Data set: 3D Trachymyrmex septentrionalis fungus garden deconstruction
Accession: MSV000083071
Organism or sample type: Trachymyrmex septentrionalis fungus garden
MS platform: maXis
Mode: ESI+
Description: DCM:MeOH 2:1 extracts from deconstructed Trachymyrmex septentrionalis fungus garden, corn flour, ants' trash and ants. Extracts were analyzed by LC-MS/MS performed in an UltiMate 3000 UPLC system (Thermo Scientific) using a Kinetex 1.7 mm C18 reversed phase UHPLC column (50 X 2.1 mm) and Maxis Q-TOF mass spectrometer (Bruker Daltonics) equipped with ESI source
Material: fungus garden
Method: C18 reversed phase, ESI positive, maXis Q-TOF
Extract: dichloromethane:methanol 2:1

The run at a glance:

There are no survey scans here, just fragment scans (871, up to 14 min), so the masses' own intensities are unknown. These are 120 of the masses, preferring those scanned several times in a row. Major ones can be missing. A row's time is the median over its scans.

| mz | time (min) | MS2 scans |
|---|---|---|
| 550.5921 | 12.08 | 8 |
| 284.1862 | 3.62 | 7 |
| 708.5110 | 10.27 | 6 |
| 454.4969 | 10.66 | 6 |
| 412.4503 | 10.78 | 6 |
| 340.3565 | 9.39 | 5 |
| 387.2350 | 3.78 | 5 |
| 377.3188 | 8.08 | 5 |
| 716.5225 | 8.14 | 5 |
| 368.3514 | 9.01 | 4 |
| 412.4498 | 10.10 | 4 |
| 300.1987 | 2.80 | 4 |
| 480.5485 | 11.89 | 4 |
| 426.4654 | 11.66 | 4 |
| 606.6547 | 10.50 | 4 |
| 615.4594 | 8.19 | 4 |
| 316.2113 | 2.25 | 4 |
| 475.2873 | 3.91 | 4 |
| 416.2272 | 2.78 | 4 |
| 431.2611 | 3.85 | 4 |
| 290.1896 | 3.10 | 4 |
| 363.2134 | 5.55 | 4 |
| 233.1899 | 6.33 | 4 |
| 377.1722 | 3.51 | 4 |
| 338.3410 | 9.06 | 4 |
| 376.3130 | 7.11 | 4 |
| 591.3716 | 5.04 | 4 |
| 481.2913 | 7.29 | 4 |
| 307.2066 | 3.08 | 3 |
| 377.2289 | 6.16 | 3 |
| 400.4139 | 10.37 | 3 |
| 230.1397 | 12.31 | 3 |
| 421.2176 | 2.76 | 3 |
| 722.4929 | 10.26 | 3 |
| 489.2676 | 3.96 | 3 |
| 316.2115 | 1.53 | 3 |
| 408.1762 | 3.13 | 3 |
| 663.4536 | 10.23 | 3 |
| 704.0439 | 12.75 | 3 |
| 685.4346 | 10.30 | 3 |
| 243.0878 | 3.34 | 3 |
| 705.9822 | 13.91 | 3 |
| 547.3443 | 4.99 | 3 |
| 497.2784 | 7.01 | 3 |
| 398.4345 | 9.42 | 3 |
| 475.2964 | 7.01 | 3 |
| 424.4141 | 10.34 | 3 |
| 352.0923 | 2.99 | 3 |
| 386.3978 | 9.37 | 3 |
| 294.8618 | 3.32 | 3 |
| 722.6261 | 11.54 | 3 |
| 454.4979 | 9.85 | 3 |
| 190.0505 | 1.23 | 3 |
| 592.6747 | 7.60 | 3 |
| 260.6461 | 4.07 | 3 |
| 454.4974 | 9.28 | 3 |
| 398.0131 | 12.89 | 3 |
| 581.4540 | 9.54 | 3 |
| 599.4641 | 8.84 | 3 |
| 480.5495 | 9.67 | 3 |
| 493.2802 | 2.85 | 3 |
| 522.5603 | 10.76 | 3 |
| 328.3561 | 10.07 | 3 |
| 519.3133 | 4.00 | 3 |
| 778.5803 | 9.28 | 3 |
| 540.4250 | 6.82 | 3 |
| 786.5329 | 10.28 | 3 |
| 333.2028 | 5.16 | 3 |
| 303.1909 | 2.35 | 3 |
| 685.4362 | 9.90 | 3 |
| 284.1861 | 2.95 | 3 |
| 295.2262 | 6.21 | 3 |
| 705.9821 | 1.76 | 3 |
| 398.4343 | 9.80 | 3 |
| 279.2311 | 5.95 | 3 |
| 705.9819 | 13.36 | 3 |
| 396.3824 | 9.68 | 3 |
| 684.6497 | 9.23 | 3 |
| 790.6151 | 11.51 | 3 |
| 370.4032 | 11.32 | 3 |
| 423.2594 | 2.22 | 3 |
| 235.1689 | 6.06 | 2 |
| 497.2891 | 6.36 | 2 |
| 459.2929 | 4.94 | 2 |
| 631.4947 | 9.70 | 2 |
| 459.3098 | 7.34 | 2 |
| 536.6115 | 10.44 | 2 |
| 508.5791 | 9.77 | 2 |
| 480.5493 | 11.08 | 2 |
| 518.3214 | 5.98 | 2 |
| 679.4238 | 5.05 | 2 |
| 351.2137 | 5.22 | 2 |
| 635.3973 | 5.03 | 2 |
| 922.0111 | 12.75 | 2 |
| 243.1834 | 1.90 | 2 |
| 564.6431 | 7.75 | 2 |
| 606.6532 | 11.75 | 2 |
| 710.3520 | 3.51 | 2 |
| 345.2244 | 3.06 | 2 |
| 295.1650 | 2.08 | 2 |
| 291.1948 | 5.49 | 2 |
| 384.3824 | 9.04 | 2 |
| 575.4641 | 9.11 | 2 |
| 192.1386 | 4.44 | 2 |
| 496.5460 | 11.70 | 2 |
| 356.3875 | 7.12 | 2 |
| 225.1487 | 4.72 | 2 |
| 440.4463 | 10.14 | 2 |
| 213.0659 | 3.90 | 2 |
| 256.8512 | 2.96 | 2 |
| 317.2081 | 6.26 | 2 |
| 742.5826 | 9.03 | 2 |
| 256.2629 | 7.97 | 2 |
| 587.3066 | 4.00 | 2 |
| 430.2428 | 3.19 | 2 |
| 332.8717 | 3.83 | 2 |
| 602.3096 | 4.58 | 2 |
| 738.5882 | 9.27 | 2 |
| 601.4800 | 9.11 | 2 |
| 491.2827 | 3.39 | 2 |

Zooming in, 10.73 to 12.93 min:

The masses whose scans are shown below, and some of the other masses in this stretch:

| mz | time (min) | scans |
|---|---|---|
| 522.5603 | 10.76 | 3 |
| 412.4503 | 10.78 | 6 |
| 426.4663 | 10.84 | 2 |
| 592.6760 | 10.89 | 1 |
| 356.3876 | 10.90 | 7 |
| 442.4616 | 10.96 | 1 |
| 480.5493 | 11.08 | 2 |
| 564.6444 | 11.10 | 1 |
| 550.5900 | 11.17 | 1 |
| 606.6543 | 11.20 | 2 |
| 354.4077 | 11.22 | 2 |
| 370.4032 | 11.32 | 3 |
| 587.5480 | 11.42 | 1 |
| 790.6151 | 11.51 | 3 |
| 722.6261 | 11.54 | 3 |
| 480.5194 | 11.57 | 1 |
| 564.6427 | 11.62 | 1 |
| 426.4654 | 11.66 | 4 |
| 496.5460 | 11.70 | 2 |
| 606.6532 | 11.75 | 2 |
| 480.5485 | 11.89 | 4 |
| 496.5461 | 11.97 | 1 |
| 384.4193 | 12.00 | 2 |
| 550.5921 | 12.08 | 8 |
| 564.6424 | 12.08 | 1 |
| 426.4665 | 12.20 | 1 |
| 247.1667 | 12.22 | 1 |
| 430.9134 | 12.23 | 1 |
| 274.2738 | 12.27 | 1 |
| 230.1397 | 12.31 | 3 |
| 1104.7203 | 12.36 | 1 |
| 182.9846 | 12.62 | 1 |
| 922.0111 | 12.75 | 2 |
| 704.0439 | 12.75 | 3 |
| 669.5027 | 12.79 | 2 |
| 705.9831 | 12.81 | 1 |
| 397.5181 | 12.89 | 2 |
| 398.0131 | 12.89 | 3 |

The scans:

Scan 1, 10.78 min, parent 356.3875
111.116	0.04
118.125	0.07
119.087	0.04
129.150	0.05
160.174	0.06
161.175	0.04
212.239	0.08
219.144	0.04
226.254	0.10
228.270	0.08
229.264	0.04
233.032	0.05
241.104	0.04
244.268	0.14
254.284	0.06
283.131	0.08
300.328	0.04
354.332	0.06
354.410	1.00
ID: Best ion formula, uncertain: C23H50NO+. May be an in-source fragment. Much of the strong signal is not assigned to this ion.

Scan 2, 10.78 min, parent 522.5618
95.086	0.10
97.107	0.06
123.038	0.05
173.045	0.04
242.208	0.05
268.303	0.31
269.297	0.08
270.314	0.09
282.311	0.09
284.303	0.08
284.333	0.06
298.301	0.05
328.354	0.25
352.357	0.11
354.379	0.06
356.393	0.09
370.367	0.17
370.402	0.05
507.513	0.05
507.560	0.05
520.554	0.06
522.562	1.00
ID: Best ion formula, uncertain: C35H72NO+. This scan alone may not settle the call.

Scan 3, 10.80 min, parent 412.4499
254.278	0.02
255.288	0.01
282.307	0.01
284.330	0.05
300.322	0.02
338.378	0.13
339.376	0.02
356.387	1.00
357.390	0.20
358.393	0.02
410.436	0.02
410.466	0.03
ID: Best ion formula, uncertain: C27H58NO+. This scan alone may not settle the call.

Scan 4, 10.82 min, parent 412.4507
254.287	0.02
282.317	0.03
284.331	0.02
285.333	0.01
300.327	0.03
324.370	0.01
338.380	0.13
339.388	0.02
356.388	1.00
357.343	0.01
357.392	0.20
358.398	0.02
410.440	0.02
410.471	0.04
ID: Best ion formula, uncertain: C27H58NO+. Confidence 0.66.
Annotated peaks: 338.380 = C23H48N+ (loss of C4H10O) | 356.388 = C23H50NO+ (loss of C4H8)

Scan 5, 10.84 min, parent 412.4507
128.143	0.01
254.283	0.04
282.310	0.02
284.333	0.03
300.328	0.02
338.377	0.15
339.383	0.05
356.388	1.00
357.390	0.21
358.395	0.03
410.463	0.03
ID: Best ion formula, uncertain: C27H58NO+. Confidence 0.66.
Annotated peaks: 338.377 = C23H48N+ (loss of C4H10O) | 356.388 = C23H50NO+ (loss of C4H8)

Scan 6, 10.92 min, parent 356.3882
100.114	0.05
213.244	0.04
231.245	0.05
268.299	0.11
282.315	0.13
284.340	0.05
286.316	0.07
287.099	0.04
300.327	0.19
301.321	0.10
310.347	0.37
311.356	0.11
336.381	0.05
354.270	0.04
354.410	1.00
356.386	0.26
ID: Neutral losses: C2H6O to 310.347, C4H8 to 300.327.

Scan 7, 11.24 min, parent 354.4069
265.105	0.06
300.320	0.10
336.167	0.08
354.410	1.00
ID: The ion is C24H52N+. This scan alone may not settle the call.

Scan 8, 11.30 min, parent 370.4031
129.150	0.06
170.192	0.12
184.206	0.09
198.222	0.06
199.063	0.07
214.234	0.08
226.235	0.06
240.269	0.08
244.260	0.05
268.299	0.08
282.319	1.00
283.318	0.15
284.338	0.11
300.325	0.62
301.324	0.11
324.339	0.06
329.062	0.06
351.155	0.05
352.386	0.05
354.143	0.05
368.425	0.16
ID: Best ion formula, uncertain: C24H52NO+. This scan alone may not settle the call. Much of the strong signal is not assigned to this ion.

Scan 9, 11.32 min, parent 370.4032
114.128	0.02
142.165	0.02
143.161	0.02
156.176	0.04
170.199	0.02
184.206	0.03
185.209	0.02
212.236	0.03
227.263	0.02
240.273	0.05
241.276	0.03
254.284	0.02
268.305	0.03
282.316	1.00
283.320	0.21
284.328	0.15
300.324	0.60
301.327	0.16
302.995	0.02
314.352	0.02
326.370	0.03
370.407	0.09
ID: Best ion formula, uncertain: C24H52NO+. This scan alone may not settle the call.

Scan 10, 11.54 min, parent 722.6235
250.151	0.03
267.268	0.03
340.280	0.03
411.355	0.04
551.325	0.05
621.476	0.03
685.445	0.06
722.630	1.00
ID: Best ion formula, uncertain: C42H85NNaO6+. This ion alone may not settle the call.

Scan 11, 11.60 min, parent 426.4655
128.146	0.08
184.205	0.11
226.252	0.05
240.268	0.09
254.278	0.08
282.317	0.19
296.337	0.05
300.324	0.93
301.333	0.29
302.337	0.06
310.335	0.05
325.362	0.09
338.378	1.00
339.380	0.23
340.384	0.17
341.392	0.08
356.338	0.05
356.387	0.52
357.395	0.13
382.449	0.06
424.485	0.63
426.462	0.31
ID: Best ion formula, uncertain: C28H60NO+. This scan alone may not settle the call.

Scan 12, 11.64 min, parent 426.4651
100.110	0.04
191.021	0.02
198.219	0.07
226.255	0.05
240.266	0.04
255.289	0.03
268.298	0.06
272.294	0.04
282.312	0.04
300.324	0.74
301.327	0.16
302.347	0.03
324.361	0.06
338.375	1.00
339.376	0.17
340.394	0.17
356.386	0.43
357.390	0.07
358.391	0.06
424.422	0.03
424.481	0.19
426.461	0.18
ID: Best ion formula, uncertain: C28H60NO+. This scan alone may not settle the call.

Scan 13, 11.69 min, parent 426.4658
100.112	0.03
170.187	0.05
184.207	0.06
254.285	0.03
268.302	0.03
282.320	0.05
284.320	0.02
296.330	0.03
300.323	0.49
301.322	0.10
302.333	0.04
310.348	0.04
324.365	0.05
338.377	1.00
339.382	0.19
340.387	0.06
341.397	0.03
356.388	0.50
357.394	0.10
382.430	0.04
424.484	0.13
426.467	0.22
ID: Best ion formula, uncertain: C28H60NO+. This scan alone may not settle the call.

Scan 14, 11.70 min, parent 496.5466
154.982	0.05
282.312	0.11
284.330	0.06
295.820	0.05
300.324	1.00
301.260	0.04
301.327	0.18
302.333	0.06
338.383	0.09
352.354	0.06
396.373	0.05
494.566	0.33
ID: The ion is C33H70NO+. This scan alone may not settle the call.

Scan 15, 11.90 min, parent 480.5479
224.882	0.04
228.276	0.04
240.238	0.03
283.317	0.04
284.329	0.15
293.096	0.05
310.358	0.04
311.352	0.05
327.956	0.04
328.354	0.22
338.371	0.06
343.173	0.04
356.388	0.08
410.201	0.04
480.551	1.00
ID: Best ion formula, uncertain: C33H70N+. This scan alone may not settle the call.

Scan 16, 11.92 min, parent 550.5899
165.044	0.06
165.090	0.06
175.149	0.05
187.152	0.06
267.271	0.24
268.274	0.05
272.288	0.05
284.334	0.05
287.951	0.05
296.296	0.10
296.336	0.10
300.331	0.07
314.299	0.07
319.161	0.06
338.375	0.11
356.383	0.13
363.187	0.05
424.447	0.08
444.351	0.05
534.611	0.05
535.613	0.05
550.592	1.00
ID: Best ion formula, uncertain: C37H76NO+. This scan alone may not settle the call.

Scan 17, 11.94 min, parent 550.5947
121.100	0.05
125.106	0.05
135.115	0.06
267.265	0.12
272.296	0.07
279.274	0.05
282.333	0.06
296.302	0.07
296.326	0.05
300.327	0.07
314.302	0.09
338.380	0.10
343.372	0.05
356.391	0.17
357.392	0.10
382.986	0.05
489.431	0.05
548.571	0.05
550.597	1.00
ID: Best ion formula, uncertain: C37H76NO+. This scan alone may not settle the call.

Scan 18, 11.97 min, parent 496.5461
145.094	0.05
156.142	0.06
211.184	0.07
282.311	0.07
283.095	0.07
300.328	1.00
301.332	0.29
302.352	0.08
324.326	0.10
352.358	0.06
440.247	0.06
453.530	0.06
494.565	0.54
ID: The ion is C33H70NO+. This scan alone may not settle the call. Confidence 0.95.
Annotated peaks: 300.328 = C19H42NO+

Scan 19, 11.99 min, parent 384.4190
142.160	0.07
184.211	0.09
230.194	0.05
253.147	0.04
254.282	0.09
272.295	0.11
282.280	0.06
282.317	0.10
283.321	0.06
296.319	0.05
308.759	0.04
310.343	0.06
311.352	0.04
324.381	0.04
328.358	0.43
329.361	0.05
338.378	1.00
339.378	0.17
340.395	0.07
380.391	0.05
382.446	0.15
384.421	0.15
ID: The ion is C25H54NO+. This scan alone may not settle the call. Confidence 0.95.
Annotated peaks: 142.160 = C9H20N+ | 272.295 = C17H38NO+ | 282.317 = C19H40N+ | 328.358 = C21H46NO+ (loss of C4H8) | 338.378 = C23H48N+ (loss of C2H6O) | 340.395 = C23H50N+ (loss of C2H4O) | 384.421 = precursor

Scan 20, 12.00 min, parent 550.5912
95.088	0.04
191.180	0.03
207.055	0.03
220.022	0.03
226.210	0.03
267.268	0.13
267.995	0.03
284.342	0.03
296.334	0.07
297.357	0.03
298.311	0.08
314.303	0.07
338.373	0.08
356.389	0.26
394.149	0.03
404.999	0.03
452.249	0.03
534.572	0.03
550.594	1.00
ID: Best ion formula, uncertain: C37H76NO+. Confidence 0.81.
Annotated peaks: 191.180 = C14H23+ | 267.268 = C18H35O+ | 296.334 = C20H42N+ | 298.311 = C19H40NO+ | 356.389 = C23H50NO+ | 550.594 = precursor
Structure candidates for C37H75NO [M+H]+, most likely first: N-octadecylnonadecanamide, CCCCCCCCCCCCCCCCCCNC(=O)CCCCCCCCCCCCCCCCCC 0.13 | other 0.87

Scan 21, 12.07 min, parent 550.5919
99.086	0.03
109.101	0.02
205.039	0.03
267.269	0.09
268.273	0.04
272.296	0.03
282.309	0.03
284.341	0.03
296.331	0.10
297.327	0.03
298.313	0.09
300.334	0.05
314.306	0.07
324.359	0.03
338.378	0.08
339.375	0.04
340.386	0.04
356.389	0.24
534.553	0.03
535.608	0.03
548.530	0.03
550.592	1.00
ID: Best ion formula, uncertain: C37H76NO+. Confidence 0.60.
Annotated peaks: 109.101 = C8H13+ | 267.269 = C18H35O+ | 272.296 = C17H38NO+ | 296.331 = C20H42N+ | 298.313 = C19H40NO+ | 338.378 = C23H48N+ | 356.389 = C23H50NO+ | 550.592 = precursor

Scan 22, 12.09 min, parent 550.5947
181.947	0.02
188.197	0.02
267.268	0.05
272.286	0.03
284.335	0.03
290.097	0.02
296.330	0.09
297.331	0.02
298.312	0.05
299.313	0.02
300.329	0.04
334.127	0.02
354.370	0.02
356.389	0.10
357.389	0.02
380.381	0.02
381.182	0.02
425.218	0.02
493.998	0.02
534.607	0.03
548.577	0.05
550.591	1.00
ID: Best ion formula, uncertain: C37H76NO+. This scan alone may not settle the call.

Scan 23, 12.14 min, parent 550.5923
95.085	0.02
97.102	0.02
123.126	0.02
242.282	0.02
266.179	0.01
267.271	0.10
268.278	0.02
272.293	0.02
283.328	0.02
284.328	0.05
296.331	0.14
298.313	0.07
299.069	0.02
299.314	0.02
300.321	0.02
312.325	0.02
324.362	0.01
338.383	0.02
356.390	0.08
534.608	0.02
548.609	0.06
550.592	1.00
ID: Best ion formula, uncertain: C37H76NO+. Confidence 0.58.
Annotated peaks: 95.085 = C7H11+ | 97.102 = C7H13+ | 267.271 = C18H35O+ | 296.331 = C20H42N+ | 298.313 = C19H40NO+ | 324.362 = C22H46N+ | 356.390 = C23H50NO+ | 550.592 = precursor

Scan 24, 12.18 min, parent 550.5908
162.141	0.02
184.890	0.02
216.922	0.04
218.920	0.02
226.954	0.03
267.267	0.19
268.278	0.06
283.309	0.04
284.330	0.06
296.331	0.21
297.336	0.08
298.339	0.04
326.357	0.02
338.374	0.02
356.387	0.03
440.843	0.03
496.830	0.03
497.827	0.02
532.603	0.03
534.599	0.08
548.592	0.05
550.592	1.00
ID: Best ion formula, uncertain: C37H76NO+.

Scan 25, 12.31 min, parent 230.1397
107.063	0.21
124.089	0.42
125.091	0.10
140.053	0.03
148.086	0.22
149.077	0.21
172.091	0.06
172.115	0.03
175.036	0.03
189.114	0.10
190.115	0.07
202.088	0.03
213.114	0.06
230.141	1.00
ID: Best ion formula, uncertain: C12H16N5+. This ion alone may not settle the call.

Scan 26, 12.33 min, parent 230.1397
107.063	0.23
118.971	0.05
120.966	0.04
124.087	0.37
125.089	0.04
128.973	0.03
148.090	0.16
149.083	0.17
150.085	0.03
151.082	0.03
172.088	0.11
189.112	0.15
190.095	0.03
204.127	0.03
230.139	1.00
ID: Best ion formula, uncertain: C12H16N5+. This ion alone may not settle the call.

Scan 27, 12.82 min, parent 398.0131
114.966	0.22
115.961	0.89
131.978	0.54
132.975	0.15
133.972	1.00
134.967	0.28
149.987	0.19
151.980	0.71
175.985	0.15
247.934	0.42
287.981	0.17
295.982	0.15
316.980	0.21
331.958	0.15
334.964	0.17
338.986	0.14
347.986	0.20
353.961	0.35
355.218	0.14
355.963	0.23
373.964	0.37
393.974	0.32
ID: Likely inorganic or metal-containing ion. Confidence 0.80.

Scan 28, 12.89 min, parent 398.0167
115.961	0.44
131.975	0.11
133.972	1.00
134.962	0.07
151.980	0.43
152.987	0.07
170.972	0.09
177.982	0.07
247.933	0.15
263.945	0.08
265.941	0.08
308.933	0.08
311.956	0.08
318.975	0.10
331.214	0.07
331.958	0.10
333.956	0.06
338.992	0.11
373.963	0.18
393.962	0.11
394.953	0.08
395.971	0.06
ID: Likely inorganic or metal-containing ion. Confidence 0.80.

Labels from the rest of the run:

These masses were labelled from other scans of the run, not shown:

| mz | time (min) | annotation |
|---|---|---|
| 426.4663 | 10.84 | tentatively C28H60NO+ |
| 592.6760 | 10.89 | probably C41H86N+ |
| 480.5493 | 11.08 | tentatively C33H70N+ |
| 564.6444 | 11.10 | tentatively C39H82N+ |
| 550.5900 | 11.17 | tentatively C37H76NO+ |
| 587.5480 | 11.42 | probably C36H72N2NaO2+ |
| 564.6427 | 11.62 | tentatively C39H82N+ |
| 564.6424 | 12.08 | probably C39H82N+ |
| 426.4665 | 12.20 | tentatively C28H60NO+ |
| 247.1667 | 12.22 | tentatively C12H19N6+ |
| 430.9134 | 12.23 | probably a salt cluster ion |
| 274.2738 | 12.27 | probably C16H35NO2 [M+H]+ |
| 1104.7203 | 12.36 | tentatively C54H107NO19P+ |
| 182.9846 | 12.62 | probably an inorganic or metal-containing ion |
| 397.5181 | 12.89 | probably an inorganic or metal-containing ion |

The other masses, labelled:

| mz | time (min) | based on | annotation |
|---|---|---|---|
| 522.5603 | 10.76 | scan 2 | tentatively C35H72NO+ |
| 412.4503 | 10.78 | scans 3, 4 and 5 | tentatively C27H58NO+ |
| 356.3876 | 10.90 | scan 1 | tentatively C23H50NO+ (the spectrum may be mixed) |
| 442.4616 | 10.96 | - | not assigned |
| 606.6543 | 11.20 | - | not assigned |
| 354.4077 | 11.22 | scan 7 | probably C24H52N+ |
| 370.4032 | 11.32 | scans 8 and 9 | tentatively C24H52NO+ (the spectrum may be mixed) |
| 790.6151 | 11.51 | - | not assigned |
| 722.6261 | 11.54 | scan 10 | tentatively C42H85NNaO6+ |
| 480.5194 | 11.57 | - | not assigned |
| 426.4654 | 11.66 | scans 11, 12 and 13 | tentatively C28H60NO+ |
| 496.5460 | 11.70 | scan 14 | probably C33H70NO+ |
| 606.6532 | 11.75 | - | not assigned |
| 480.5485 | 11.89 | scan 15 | tentatively C33H70N+ |
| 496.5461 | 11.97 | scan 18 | probably C33H70NO+ |
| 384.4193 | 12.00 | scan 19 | probably C25H54NO+ |
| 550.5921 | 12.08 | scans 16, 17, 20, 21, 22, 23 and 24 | tentatively C37H76NO+ |
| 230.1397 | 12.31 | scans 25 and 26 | tentatively C12H16N5+ |
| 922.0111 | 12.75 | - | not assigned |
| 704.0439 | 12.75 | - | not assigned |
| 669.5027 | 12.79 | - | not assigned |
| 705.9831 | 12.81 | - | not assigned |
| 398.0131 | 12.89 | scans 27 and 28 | probably an inorganic or metal-containing ion |